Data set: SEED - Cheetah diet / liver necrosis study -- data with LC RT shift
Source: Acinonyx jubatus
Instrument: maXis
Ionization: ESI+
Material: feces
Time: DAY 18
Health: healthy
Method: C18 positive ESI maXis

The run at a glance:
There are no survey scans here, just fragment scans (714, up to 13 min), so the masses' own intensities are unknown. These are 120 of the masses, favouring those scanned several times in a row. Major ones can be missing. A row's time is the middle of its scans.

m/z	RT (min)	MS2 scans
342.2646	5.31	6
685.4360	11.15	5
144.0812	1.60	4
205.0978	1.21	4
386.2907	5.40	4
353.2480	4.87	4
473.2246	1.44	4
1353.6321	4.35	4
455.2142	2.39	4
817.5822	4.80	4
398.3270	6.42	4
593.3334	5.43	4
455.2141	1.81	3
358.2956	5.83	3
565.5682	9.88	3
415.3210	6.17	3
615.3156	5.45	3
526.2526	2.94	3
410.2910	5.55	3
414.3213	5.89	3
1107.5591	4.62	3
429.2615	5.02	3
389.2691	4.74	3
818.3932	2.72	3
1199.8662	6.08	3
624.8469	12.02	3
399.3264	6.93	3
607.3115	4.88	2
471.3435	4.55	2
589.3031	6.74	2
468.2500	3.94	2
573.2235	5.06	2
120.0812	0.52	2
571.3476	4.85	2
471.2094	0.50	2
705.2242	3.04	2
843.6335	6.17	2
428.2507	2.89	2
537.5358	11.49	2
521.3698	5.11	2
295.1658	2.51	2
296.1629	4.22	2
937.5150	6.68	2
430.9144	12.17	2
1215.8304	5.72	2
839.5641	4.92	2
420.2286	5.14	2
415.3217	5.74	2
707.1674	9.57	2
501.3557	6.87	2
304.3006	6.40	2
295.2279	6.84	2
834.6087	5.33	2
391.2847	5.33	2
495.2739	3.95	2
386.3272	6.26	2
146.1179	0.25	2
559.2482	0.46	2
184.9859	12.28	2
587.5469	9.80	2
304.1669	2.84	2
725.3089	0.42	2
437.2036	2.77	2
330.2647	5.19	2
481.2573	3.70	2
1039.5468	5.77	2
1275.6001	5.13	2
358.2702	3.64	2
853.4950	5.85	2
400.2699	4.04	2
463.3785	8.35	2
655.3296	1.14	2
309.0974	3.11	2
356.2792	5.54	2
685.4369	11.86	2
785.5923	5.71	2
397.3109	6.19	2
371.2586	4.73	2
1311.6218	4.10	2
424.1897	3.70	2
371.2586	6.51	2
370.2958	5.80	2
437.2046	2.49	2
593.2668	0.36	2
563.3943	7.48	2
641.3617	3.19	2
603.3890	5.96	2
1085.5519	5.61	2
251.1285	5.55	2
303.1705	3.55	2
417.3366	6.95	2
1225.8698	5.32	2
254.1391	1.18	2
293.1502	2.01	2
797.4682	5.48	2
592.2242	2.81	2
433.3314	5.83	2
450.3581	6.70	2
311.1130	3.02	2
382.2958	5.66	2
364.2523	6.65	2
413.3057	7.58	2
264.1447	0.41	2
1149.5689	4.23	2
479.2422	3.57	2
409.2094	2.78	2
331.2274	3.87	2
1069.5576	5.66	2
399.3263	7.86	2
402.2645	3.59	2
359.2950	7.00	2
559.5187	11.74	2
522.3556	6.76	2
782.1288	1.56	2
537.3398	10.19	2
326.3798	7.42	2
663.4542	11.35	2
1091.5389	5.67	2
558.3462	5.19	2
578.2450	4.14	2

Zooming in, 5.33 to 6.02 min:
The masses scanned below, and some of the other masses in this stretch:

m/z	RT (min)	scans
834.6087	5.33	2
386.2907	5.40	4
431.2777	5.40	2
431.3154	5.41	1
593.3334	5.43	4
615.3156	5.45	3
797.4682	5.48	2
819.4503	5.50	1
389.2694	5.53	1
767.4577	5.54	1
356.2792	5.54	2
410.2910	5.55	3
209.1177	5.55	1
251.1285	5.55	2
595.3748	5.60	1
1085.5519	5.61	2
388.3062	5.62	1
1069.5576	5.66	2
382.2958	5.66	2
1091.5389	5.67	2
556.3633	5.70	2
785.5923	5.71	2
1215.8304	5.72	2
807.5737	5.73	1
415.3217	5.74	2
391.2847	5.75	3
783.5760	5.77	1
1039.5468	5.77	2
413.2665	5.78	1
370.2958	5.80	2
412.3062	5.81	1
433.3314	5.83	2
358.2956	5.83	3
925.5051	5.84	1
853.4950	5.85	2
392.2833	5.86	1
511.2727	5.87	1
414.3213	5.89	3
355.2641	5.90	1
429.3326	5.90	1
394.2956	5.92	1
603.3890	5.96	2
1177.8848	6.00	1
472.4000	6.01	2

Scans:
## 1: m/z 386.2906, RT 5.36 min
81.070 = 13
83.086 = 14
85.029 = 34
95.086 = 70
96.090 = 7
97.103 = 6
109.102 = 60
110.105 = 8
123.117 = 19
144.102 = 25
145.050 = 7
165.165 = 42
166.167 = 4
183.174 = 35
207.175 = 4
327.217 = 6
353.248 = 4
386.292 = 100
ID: Level 3: CAR 14:1;O | C21H39NO5 | [M+H]+.
Peak formulas, by exact mass:
- 81.070 = C6H9+
- 83.086 = C6H11+
- 85.029 = C4H5O2+
- 95.086 = C7H11+
- 109.102 = C8H13+
- 123.117 = C9H15+
- 144.102 = C7H14NO2+
- 145.050 = C6H9O4+
- 165.165 = C12H21+
- 183.174 = C12H23O+
- 207.175 = C14H23O+
- 327.217 = C18H31O5+ loss of C3H9N
- 386.292 = C21H40NO5+ (precursor)

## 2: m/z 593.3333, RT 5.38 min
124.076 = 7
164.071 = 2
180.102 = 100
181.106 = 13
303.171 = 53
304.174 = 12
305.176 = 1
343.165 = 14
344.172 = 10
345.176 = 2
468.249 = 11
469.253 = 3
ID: [M+H]+ of C33H44N4O6; best candidate, uncertain: Urobilinogen, CCC1=C(C)C(Cc2[nH]c(Cc3[nH]c(CC4NC(=O)C(C)=C4CC)c(C)c3CCC(=O)O)c(CCC(=O)O)c2C)NC1=O.
Chance of each structure for C33H44N4O6 [M+H]+:
- Urobilinogen, CCC1=C(C)C(Cc2[nH]c(Cc3[nH]c(CC4NC(=O)C(C)=C4CC)c(C)c3CCC(=O)O)c(CCC(=O)O)c2C)NC1=O: 0.69
- CCC1=C(C)C(Cc2[nH]c(Cc3[nH]c(CC4NC(=O)C(CC)=C4C)c(C)c3CCC(=O)O)c(CCC(=O)O)c2C)NC1=O: 0.06
- not listed: 0.25
Peak formulas, by exact mass:
- 124.076 = C7H10NO+
- 180.102 = C10H14NO2+
- 303.171 = C17H23N2O3+
- 343.165 = C19H23N2O4+
- 468.249 = C26H34N3O5+

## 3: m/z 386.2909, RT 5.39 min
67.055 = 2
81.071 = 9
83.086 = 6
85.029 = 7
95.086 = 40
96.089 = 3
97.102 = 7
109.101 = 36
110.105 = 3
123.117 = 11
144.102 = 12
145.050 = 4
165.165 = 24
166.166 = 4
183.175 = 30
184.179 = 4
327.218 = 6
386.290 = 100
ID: Likely formula C21H39NO5 ([M+H]+, ion C21H40NO5+).
Peak formulas, by exact mass:
- 67.055 = C5H7+
- 81.071 = C6H9+
- 83.086 = C6H11+
- 85.029 = C4H5O2+
- 95.086 = C7H11+
- 97.102 = C7H13+
- 109.101 = C8H13+
- 123.117 = C9H15+
- 144.102 = C7H14NO2+
- 145.050 = C6H9O4+
- 165.165 = C12H21+
- 183.175 = C12H23O+
- 327.218 = C18H31O5+ loss of C3H9N
- 386.290 = C21H40NO5+ (precursor)

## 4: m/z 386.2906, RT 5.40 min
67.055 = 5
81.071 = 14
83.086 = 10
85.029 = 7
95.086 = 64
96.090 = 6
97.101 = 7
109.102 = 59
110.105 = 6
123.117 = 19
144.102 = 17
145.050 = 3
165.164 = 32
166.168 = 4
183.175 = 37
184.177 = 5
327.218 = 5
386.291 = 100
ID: Likely formula C21H39NO5 ([M+H]+, ion C21H40NO5+).
Peak formulas, by exact mass:
- 67.055 = C5H7+
- 81.071 = C6H9+
- 83.086 = C6H11+
- 85.029 = C4H5O2+
- 95.086 = C7H11+
- 97.101 = C7H13+
- 109.102 = C8H13+
- 123.117 = C9H15+
- 144.102 = C7H14NO2+
- 145.050 = C6H9O4+
- 165.164 = C12H21+
- 183.175 = C12H23O+
- 327.218 = C18H31O5+ loss of C3H9N
- 386.291 = C21H40NO5+ (precursor)

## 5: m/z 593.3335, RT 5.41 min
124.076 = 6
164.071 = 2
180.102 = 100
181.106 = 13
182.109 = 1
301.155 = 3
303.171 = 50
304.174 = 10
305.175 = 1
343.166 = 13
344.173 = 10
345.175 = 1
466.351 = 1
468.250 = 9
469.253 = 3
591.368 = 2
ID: [M+H]+ of C33H44N4O6; best candidate, uncertain: Urobilinogen, CCC1=C(C)C(Cc2[nH]c(Cc3[nH]c(CC4NC(=O)C(C)=C4CC)c(C)c3CCC(=O)O)c(CCC(=O)O)c2C)NC1=O.
Chance of each structure for C33H44N4O6 [M+H]+:
- Urobilinogen, CCC1=C(C)C(Cc2[nH]c(Cc3[nH]c(CC4NC(=O)C(C)=C4CC)c(C)c3CCC(=O)O)c(CCC(=O)O)c2C)NC1=O: 0.65
- CCC1=C(C)C(Cc2[nH]c(Cc3[nH]c(CC4NC(=O)C(CC)=C4C)c(C)c3CCC(=O)O)c(CCC(=O)O)c2C)NC1=O: 0.06
- not listed: 0.29
Peak formulas, by exact mass:
- 124.076 = C7H10NO+
- 180.102 = C10H14NO2+
- 303.171 = C17H23N2O3+
- 343.166 = C19H23N2O4+
- 468.250 = C26H34N3O5+

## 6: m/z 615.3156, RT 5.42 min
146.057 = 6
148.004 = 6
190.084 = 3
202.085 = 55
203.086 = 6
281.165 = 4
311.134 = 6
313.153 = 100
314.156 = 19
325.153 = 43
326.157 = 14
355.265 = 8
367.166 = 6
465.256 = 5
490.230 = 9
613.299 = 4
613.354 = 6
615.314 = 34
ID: Appears at about the same time as scan 2, and together they fit one molecule, C33H44N4O6, as [M+H]+ there and [M+Na]+ here. [M+Na]+ of C33H44N4O6, probably Urobilinogen, CCC1=C(C)C(Cc2[nH]c(Cc3[nH]c(CC4NC(=O)C(C)=C4CC)c(C)c3CCC(=O)O)c(CCC(=O)O)c2C)NC1=O.
Chance of each structure for C33H44N4O6 [M+Na]+:
- Urobilinogen, CCC1=C(C)C(Cc2[nH]c(Cc3[nH]c(CC4NC(=O)C(C)=C4CC)c(C)c3CCC(=O)O)c(CCC(=O)O)c2C)NC1=O: 0.70
- CCC1=C(C)C(Cc2[nH]c(Cc3[nH]c(CC4NC(=O)C(CC)=C4C)c(C)c3CCC(=O)O)c(CCC(=O)O)c2C)NC1=O: 0.08
- not listed: 0.22
Peak formulas, by exact mass:
- 202.085 = C10H13NNaO2+
- 311.134 = C11H20N4NaO5+
- 355.265 = C24H35O2+
- 465.256 = C31H33N2O2+
- 490.230 = C26H33N3NaO5+
- 615.314 = C33H44N4NaO6+ (precursor)

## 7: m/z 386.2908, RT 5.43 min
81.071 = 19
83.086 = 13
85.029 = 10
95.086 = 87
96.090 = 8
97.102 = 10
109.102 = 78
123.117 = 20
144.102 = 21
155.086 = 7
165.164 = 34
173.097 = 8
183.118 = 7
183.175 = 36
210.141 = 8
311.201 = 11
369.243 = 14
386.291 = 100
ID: Likely formula C21H39NO5 ([M+H]+, ion C21H40NO5+).
Peak formulas, by exact mass:
- 81.071 = C6H9+
- 83.086 = C6H11+
- 85.029 = C4H5O2+
- 95.086 = C7H11+
- 97.102 = C7H13+
- 109.102 = C8H13+
- 123.117 = C9H15+
- 144.102 = C7H14NO2+
- 155.086 = C12H11+
- 165.164 = C12H21+
- 173.097 = C12H13O+
- 183.118 = C14H15+
- 183.175 = C12H23O+
- 386.291 = C21H40NO5+ (precursor)

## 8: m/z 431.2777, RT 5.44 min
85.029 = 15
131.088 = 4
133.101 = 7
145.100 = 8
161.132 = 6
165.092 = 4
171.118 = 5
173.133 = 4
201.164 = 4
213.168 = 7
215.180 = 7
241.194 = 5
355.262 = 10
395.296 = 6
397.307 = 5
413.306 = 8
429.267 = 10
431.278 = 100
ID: Best ion formula, uncertain: C24H40NaO5+.
Peak formulas, by exact mass:
- 85.029 = C4H5O2+
- 133.101 = C10H13+
- 165.092 = C10H13O2+
- 171.118 = C13H15+
- 173.133 = C13H17+
- 201.164 = C15H21+
- 215.180 = C16H23+
- 355.262 = C22H36NaO2+ loss of C2H4O3
- 431.278 = C24H40NaO5+ (precursor)

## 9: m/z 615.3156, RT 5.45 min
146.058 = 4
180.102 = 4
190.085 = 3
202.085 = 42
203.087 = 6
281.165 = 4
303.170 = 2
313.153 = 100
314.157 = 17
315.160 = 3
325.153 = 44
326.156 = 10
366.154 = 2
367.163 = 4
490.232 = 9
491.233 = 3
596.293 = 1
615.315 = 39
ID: Elutes with scan 2, and the two masses fit one molecule, C33H44N4O6, as [M+H]+ there and [M+Na]+ here. [M+Na]+ of C33H44N4O6, probably Urobilinogen, CCC1=C(C)C(Cc2[nH]c(Cc3[nH]c(CC4NC(=O)C(C)=C4CC)c(C)c3CCC(=O)O)c(CCC(=O)O)c2C)NC1=O.
Chance of each structure for C33H44N4O6 [M+Na]+:
- Urobilinogen, CCC1=C(C)C(Cc2[nH]c(Cc3[nH]c(CC4NC(=O)C(C)=C4CC)c(C)c3CCC(=O)O)c(CCC(=O)O)c2C)NC1=O: 0.72
- CCC1=C(C)C(Cc2[nH]c(Cc3[nH]c(CC4NC(=O)C(CC)=C4C)c(C)c3CCC(=O)O)c(CCC(=O)O)c2C)NC1=O: 0.08
- not listed: 0.20
Peak formulas, by exact mass:
- 146.058 = C7H9NNaO+
- 180.102 = C10H14NO2+
- 202.085 = C10H13NNaO2+
- 490.232 = C26H33N3NaO5+
- 615.315 = C33H44N4NaO6+ (precursor)

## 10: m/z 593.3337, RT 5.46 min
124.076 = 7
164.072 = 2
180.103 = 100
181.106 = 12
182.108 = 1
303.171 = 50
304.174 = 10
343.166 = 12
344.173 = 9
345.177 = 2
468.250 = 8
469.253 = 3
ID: Elutes with scan 6, and the two masses fit one molecule, C33H44N4O6, as [M+Na]+ there and [M+H]+ here. [M+H]+ of C33H44N4O6; best candidate, uncertain: Urobilinogen, CCC1=C(C)C(Cc2[nH]c(Cc3[nH]c(CC4NC(=O)C(C)=C4CC)c(C)c3CCC(=O)O)c(CCC(=O)O)c2C)NC1=O.
Chance of each structure for C33H44N4O6 [M+H]+:
- Urobilinogen, CCC1=C(C)C(Cc2[nH]c(Cc3[nH]c(CC4NC(=O)C(C)=C4CC)c(C)c3CCC(=O)O)c(CCC(=O)O)c2C)NC1=O: 0.69
- CCC1=C(C)C(Cc2[nH]c(Cc3[nH]c(CC4NC(=O)C(CC)=C4C)c(C)c3CCC(=O)O)c(CCC(=O)O)c2C)NC1=O: 0.06
- not listed: 0.25
Peak formulas, by exact mass:
- 124.076 = C7H10NO+
- 180.103 = C10H14NO2+
- 303.171 = C17H23N2O3+
- 343.166 = C19H23N2O4+
- 468.250 = C26H34N3O5+

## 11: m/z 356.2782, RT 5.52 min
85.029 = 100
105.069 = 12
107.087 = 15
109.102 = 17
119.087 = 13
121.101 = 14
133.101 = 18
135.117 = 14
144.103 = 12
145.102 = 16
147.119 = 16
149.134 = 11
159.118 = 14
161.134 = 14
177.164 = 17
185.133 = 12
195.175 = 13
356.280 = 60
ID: Fragments are those of a acylcarnitine. Mass fits CAR 13:1, C20H37NO4, as [M+H]+.
Peak formulas, by exact mass:
- 85.029 = C4H5O2+
- 105.069 = C8H9+
- 107.087 = C8H11+
- 109.102 = C8H13+
- 119.087 = C9H11+
- 121.101 = C9H13+
- 133.101 = C10H13+
- 135.117 = C10H15+
- 144.103 = C7H14NO2+
- 145.102 = C11H13+
- 159.118 = C12H15+
- 161.134 = C12H17+
- 177.164 = C13H21+
- 185.133 = C14H17+
- 195.175 = C13H23O+
- 356.280 = C20H38NO4+ (precursor)

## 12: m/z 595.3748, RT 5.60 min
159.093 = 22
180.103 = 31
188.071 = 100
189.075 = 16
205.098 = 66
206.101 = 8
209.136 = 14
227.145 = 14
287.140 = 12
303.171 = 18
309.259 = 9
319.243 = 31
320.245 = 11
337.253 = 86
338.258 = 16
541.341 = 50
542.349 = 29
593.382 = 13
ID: Putatively Trp-CA (C35H50N2O6, [M+H]+): CC(CCC(=O)NC(Cc1c[nH]c2ccccc12)C(=O)O)C1CCC2C3C(O)CC4CC(O)CCC4(C)C3CC(O)C12C.
Peak formulas, by exact mass:
- 159.093 = C10H11N2+ tryptophan immonium
- 188.071 = C11H10NO2+ (piece *C(Cc1c[nH]c2ccccc12)C(=O)O)
- 205.098 = C11H13N2O2+ (piece *NC(Cc1c[nH]c2ccccc12)C(=O)O)
- 287.140 = C16H19N2O3+ (piece *C(C)CCC(=O)NC(Cc1c[nH]c2ccccc12)C(=O)O)
- 309.259 = C23H33+
- 319.243 = C24H31+
- 337.253 = C24H33O+
- 542.349 = C32H48NO6+ loss of C3H3N

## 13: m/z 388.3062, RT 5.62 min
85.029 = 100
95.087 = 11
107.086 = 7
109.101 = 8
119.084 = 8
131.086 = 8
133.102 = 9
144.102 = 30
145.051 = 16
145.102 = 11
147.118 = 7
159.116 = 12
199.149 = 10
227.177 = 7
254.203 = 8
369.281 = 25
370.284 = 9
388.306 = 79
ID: Fragments are those of a acylcarnitine. Mass fits CAR 14:0;O, C21H41NO5, as [M+H]+.
Peak formulas, by exact mass:
- 85.029 = C4H5O2+
- 107.086 = C8H11+
- 109.101 = C8H13+
- 131.086 = C10H11+
- 133.102 = C10H13+
- 144.102 = C7H14NO2+
- 145.051 = C6H9O4+
- 145.102 = C11H13+
- 147.118 = C11H15+
- 159.116 = C12H15+
- 199.149 = C15H19+
- 388.306 = C21H42NO5+ (precursor)

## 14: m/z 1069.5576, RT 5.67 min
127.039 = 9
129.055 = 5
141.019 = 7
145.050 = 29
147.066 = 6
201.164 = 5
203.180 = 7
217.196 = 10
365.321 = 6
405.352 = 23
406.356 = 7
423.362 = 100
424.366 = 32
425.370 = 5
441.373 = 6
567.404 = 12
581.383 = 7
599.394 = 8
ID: Likely Soyasaponin bg, CC1=C(O)C(=O)CC(OC2CC(C)(C)CC3C4=CCC5C6(C)CCC(OC7OC(C(=O)O)C(O)C(O)C7OC7OC(CO)C(O)C(O)C7OC7OC(C)C(O)C(O)C7O)C(C)(CO)C6CCC5(C)C4(C)CCC23C)O1 or a close isomer (C54H84O21, [M+H]+).
Peak formulas, by exact mass:
- 127.039 = C6H7O3+
- 129.055 = C6H9O3+
- 141.019 = C6H5O4+
- 145.050 = C6H9O4+
- 147.066 = C6H11O4+
- 201.164 = C15H21+
- 203.180 = C15H23+
- 217.196 = C16H25+
- 365.321 = C27H41+
- 405.352 = C30H45+
- 423.362 = C30H47O+
- 441.373 = C30H49O2+
- 599.394 = C36H55O7+

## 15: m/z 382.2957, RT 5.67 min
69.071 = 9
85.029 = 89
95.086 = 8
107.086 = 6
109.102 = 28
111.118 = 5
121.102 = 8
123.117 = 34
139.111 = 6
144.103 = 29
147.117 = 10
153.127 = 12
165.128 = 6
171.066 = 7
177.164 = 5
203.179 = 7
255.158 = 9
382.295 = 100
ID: Ion formula C22H40NO4+; adduct and structure open.
Peak formulas, by exact mass:
- 69.071 = C5H9+
- 85.029 = C4H5O2+
- 95.086 = C7H11+
- 107.086 = C8H11+
- 109.102 = C8H13+
- 111.118 = C8H15+
- 121.102 = C9H13+
- 123.117 = C9H15+
- 144.103 = C7H14NO2+
- 147.117 = C11H15+
- 165.128 = C11H17O+
- 171.066 = C8H11O4+
- 177.164 = C13H21+
- 203.179 = C15H23+
- 382.295 = C22H40NO4+ (precursor)

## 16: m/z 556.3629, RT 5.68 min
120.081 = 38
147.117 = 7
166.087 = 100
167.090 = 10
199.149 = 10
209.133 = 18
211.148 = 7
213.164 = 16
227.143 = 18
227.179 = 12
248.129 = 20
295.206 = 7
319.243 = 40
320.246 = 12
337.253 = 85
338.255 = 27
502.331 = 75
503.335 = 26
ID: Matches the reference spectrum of Phe-CA. Formula C33H49NO6, ion [M+H]+, structure CC(CCC(=O)NC(Cc1ccccc1)C(=O)O)C1CCC2C3C(O)CC4CC(O)CCC4(C)C3CC(O)C12C.
Peak formulas, by exact mass:
- 120.081 = C8H10N+ phenylalanine immonium
- 147.117 = C11H15+
- 166.087 = C9H12NO2+ (piece *NC(Cc1ccccc1)C(=O)O)
- 199.149 = C15H19+
- 209.133 = C16H17+
- 211.148 = C16H19+
- 213.164 = C16H21+
- 227.143 = C16H19O+
- 227.179 = C17H23+
- 248.129 = C14H18NO3+ (piece *C(C)CCC(=O)NC(Cc1ccccc1)C(=O)O)
- 295.206 = C21H27O+
- 319.243 = C24H31+
- 337.253 = C24H33O+

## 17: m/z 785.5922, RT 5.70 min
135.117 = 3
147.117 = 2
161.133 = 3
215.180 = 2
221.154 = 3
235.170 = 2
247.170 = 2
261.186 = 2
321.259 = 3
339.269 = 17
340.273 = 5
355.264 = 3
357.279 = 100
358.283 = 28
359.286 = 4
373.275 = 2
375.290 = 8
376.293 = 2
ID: Ion formula C48H81O8+; adduct and structure open. Class: Steroids and steroid derivatives.
Peak formulas, by exact mass:
- 339.269 = C24H35O+
- 357.279 = C24H37O2+
- 375.290 = C24H39O3+

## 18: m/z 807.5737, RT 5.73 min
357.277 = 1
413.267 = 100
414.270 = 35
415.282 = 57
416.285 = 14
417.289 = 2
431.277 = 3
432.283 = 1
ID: Ion formula C48H80NaO8+; adduct and structure open.
Peak formulas, by exact mass:
- 413.267 = C24H38NaO4+
- 415.282 = C24H40NaO4+

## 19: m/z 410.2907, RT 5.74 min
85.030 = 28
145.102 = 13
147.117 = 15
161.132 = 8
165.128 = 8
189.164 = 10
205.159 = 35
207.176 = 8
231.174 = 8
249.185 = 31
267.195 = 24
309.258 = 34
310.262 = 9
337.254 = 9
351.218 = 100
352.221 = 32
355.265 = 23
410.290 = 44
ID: Ion formula C23H40NO5+; adduct and structure open. Class: Fatty Acyls.
Peak formulas, by exact mass:
- 85.030 = C4H5O2+
- 145.102 = C11H13+
- 147.117 = C11H15+
- 161.132 = C12H17+
- 165.128 = C11H17O+
- 189.164 = C14H21+
- 205.159 = C14H21O+
- 249.185 = C16H25O2+
- 267.195 = C16H27O3+
- 351.218 = C20H31O5+ loss of C3H9N
- 410.290 = C23H40NO5+ (precursor)

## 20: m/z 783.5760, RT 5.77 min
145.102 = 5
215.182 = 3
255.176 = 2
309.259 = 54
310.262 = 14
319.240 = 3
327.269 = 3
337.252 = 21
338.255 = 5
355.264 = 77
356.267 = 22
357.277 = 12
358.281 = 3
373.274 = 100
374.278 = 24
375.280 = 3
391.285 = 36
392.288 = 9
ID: [M+H]+ of C48H78O8; a weak lead is CC(CCC(=O)O)C1CCC2C3C(O)CC4CC(OC(=O)CCC(C)C5CCC6C7C(O)CC8CC(O)CCC8(C)C7CC(O)C56C)CCC4(C)C3CCC12C or something close to it. A better scan would help confirm this.
Chance of each structure for C48H78O8 [M+H]+:
- CC(CCC(=O)O)C1CCC2C3C(O)CC4CC(OC(=O)CCC(C)C5CCC6C7C(O)CC8CC(O)CCC8(C)C7CC(O)C56C)CCC4(C)C3CCC12C: 0.27
- CC(CCC(=O)OC1CCC2(C)C(C1)CC(O)C1C2CC(O)C2(C)C(C(C)CCC(=O)O)CCC12)C1CCC2C3CCC4CC(O)CCC4(C)C3CC(O)C12C: 0.07
- CC(CCC(=O)OC1CCC2(C)C(C1)CC(O)C1C2CC(O)C2(C)C(C(C)CCC(=O)O)CCC12)C1CCC2C3C(O)CC4CC(O)CCC4(C)C3CCC12C: 0.05
- not listed: 0.61
Peak formulas, by exact mass:
- 145.102 = C11H13+
- 309.259 = C23H33+
- 337.252 = C24H33O+
- 355.264 = C24H35O2+
- 373.274 = C24H37O3+
- 391.285 = C24H39O4+

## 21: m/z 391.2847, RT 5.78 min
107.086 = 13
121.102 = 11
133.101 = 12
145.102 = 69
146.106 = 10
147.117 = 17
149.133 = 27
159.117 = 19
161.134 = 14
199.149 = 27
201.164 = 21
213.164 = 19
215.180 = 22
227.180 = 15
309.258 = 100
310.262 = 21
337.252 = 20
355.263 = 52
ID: C24H38O4, seen as [M+H]+. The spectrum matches 12-Ketolithocholic acid, CC(CCC(=O)O)C1CCC2C3CCC4CC(O)CCC4(C)C3CC(=O)C12C (MSI level 2).
Peak formulas, by exact mass:
- 107.086 = C8H11+
- 121.102 = C9H13+
- 133.101 = C10H13+
- 145.102 = C11H13+
- 147.117 = C11H15+
- 149.133 = C11H17+
- 159.117 = C12H15+
- 199.149 = C15H19+
- 201.164 = C15H21+
- 213.164 = C16H21+
- 215.180 = C16H23+
- 227.180 = C17H23+
- 309.258 = C23H33+
- 337.252 = C24H33O+ loss of 3 H2O
- 355.263 = C24H35O2+ loss of 2 H2O

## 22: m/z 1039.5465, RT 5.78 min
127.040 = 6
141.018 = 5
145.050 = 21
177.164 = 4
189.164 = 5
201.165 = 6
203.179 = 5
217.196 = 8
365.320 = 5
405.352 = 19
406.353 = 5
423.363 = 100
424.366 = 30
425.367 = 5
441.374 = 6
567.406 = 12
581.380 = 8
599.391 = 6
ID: Likely 3-Rha(1-2)Ara(1-2)GluA-22-DDMP Soyasaponenol B (NMR), CC1=C(O)C(=O)CC(OC2CC(C)(C)CC3C4=CCC5C6(C)CCC(OC7OC(C(=O)O)C(O)C(O)C7OC7OCC(O)C(O)C7OC7OC(C)C(O)C(O)C7O)C(C)(CO)C6CCC5(C)C4(C)CCC23C)O1 or a close isomer (C53H82O20, [M+H]+).
Peak formulas, by exact mass:
- 127.040 = C6H7O3+
- 141.018 = C6H5O4+
- 145.050 = C6H9O4+
- 177.164 = C13H21+
- 189.164 = C14H21+
- 201.165 = C15H21+
- 217.196 = C16H25+
- 365.320 = C27H41+
- 405.352 = C30H45+
- 423.363 = C30H47O+
- 441.374 = C30H49O2+

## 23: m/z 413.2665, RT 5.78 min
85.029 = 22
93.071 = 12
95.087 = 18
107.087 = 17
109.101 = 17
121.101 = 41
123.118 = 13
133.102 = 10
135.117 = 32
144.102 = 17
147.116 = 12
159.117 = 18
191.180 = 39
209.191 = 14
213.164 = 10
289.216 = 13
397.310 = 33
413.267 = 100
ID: Appears at about the same time as scan 21, and the two masses fit one molecule, C24H38O4, as [M+H]+ there and [M+Na]+ here. [M+Na]+ of C24H38O4; a weak lead is 12-Ketolithocholic acid, CC(CCC(=O)O)C1CCC2C3CCC4CC(O)CCC4(C)C3CC(=O)C12C or something close to it.
Chance of each structure for C24H38O4 [M+Na]+:
- 12-Ketolithocholic acid, CC(CCC(=O)O)C1CCC2C3CCC4CC(O)CCC4(C)C3CC(=O)C12C: 0.44
- CC(CCC(=O)O)C1CCC2C3CC(=O)C4CC(O)CCC4(C)C3CCC12C: 0.06
- 3a,7k-chenodeoxy-cholic-acid, CC(CCC(=O)O)C1CCC2C3C(=O)CC4CC(O)CCC4(C)C3CCC12C: 0.05
- 7beta-Hydroxy-12-oxo-5beta-cholan-24-oic Acid, CC(CCC(=O)O)C1CCC2C3C(O)CC4CCCCC4(C)C3CC(=O)C12C: 0.04
- 3beta-Hydroxy-11-oxo-5beta-cholan-24-oic Acid, CC(CCC(=O)O)C1CCC2C3CCC4CC(O)CCC4(C)C3C(=O)CC12C: 0.04
- not listed: 0.37
Peak formulas, by exact mass:
- 85.029 = C4H5O2+
- 93.071 = C7H9+
- 95.087 = C7H11+
- 107.087 = C8H11+
- 109.101 = C8H13+
- 121.101 = C9H13+
- 123.118 = C9H15+
- 133.102 = C10H13+
- 135.117 = C10H15+
- 159.117 = C12H15+
- 191.180 = C14H23+
- 209.191 = C14H25O+
- 213.164 = C16H21+
- 413.267 = C24H38NaO4+ (precursor)

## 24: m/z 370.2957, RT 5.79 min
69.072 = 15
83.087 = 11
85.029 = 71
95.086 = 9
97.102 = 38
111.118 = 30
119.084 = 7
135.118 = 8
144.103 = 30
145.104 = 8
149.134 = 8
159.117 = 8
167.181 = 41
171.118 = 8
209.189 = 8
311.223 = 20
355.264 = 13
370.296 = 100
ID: [M+H]+ of CAR 14:1, C21H39NO4 (rule-based lipid annotation).
Peak formulas, by exact mass:
- 83.087 = C6H11+
- 85.029 = C4H5O2+
- 95.086 = C7H11+
- 97.102 = C7H13+
- 135.118 = C10H15+
- 144.103 = C7H14NO2+
- 149.134 = C11H17+
- 159.117 = C12H15+
- 167.181 = C12H23+
- 171.118 = C13H15+
- 311.223 = C18H31O4+ loss of C3H9N
- 370.296 = C21H40NO4+ (precursor)

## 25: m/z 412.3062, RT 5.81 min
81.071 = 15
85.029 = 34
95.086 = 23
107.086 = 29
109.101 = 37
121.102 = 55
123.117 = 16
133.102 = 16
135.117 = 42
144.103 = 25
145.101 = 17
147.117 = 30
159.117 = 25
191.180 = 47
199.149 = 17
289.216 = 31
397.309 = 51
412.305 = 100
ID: Level 3: CAR 16:2;O | C23H41NO5 | [M+H]+.
Peak formulas, by exact mass:
- 81.071 = C6H9+
- 85.029 = C4H5O2+
- 95.086 = C7H11+
- 107.086 = C8H11+
- 109.101 = C8H13+
- 121.102 = C9H13+
- 123.117 = C9H15+
- 133.102 = C10H13+
- 135.117 = C10H15+
- 144.103 = C7H14NO2+
- 145.101 = C11H13+
- 147.117 = C11H15+
- 159.117 = C12H15+
- 191.180 = C14H23+
- 199.149 = C15H19+
- 412.305 = C23H42NO5+ (precursor)

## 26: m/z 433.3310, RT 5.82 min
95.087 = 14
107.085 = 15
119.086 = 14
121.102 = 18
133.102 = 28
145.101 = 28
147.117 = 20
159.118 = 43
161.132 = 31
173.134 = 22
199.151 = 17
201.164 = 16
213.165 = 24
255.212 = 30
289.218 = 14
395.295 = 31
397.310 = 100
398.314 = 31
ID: Ion formula C27H45O4+; adduct and structure open.
Chance of each structure:
- 3beta,4beta-dihydroxycholest-5-en-26-oate, CC(CCCC(C)C1CCC2C3CC=C4C(O)C(O)CCC4(C)C3CCC12C)C(=O)O as [M+H]+: 0.05
- trihydroxycholestanoic acid, CC(CCCC(C)C1CCC2C3C(O)CC4CC(O)CCC4(C)C3CC(O)C12C)C(=O)O as [M+H-H2O]+: 0.04
- CC(CCCC(C)C1CC(O)C2C3C(O)CC4CC(O)CCC4(C)C3CCC12C)C(=O)O as [M+H-H2O]+: 0.03
- CC(CCCC(C)C1C(O)CC2C3C(O)CC4CC(O)CCC4(C)C3CCC21C)C(=O)O as [M+H-H2O]+: 0.03
- not listed: 0.85
Peak formulas, by exact mass:
- 107.085 = C8H11+
- 119.086 = C9H11+
- 121.102 = C9H13+
- 133.102 = C10H13+
- 145.101 = C11H13+
- 147.117 = C11H15+
- 159.118 = C12H15+
- 161.132 = C12H17+
- 173.134 = C13H17+
- 201.164 = C15H21+
- 213.165 = C16H21+
- 255.212 = C19H27+
- 289.218 = C19H29O2+
- 397.310 = C27H41O2+ loss of 2 H2O

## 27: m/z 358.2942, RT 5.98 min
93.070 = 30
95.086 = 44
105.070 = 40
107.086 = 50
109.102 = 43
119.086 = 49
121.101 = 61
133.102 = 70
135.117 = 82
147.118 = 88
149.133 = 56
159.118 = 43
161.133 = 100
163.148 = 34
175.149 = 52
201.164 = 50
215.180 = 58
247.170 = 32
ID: Best ion formula, uncertain: C20H40NO4+. A better scan would help confirm this.
Peak formulas, by exact mass:
- 93.070 = C7H9+
- 95.086 = C7H11+
- 105.070 = C8H9+
- 107.086 = C8H11+
- 109.102 = C8H13+
- 119.086 = C9H11+
- 121.101 = C9H13+
- 133.102 = C10H13+
- 135.117 = C10H15+
- 147.118 = C11H15+
- 149.133 = C11H17+
- 159.118 = C12H15+
- 161.133 = C12H17+
- 163.148 = C12H19+
- 175.149 = C13H19+

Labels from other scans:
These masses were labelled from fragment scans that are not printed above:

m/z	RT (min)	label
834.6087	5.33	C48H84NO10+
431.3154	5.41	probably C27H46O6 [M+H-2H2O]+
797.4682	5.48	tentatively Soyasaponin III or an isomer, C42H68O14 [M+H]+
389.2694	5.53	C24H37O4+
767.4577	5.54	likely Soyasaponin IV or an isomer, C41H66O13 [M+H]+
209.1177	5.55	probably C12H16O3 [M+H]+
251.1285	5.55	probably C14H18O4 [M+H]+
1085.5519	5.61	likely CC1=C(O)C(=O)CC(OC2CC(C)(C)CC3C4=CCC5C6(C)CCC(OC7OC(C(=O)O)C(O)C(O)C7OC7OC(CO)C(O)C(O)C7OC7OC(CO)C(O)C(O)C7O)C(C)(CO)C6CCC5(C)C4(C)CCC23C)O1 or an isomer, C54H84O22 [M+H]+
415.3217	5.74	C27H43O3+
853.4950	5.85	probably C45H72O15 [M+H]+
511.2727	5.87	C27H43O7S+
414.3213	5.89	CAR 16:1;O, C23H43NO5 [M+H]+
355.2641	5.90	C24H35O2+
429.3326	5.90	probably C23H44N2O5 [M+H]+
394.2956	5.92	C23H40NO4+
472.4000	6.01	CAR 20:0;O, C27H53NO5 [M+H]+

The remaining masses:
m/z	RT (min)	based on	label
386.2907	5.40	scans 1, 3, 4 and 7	CAR 14:1;O, C21H39NO5 [M+H]+
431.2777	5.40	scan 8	tentatively C24H40NaO5+
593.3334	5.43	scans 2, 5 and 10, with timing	probably [M+H]+ of the molecule that gives 615.3156 (likely Urobilinogen)
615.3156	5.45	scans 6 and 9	likely Urobilinogen, C33H44N4O6 [M+Na]+
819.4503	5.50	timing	probably [M+Na]+ of the molecule that gives 797.4682 (tentatively Soyasaponin III or an isomer)
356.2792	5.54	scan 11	CAR 13:1, C20H37NO4 [M+H]+
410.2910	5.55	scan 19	C23H40NO5+
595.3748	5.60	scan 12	putatively Trp-CA, C35H50N2O6 [M+H]+
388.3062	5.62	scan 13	CAR 14:0;O, C21H41NO5 [M+H]+
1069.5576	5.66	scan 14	likely Soyasaponin bg or an isomer, C54H84O21 [M+H]+
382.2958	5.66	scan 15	C22H40NO4+
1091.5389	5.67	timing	probably [M+Na]+ of the molecule that gives 1069.5576 (likely Soyasaponin bg or an isomer)
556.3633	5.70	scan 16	putatively Phe-CA, C33H49NO6 [M+H]+
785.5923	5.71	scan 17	C48H81O8+
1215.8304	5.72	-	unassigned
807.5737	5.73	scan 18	C48H80NaO8+
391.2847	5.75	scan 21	putatively 12-Ketolithocholic acid, C24H38O4 [M+H]+
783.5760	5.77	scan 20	tentatively CC(CCC(=O)O)C1CCC2C3C(O)CC4CC(OC(=O)CCC(C)C5CCC6C7C(O)CC8CC(O)CCC8(C)C7CC(O)C56C)CCC4(C)C3CCC12C or an isomer, C48H78O8 [M+H]+
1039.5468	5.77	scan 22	likely 3-Rha(1-2)Ara(1-2)GluA-22-DDMP Soyasaponenol B (NMR) or an isomer, C53H82O20 [M+H]+
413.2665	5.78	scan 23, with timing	probably [M+Na]+ of the molecule that gives 391.2847 (putatively 12-Ketolithocholic acid)
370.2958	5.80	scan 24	CAR 14:1, C21H39NO4 [M+H]+
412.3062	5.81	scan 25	CAR 16:2;O, C23H41NO5 [M+H]+
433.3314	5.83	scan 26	C27H45O4+
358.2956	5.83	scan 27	tentatively C20H40NO4+
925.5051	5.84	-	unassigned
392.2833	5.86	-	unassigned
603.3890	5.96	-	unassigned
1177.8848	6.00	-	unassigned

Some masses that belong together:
- At 5.45 min, 2 masses probably come from one molecule, likely Urobilinogen (C33H44N4O6): 615.3156 [M+Na]+ and 593.3334 [M+H]+.
- At 5.48 min, 2 masses probably come from one molecule, tentatively Soyasaponin III or an isomer (C42H68O14): 797.4682 [M+H]+ and 819.4503 [M+Na]+.
- At 5.66 min, 2 masses probably come from one molecule, likely Soyasaponin bg or an isomer (C54H84O21): 1069.5576 [M+H]+ and 1091.5389 [M+Na]+.
- At 5.75 min, 2 masses probably come from one molecule, putatively 12-Ketolithocholic acid (C24H38O4): 391.2847 [M+H]+ and 413.2665 [M+Na]+.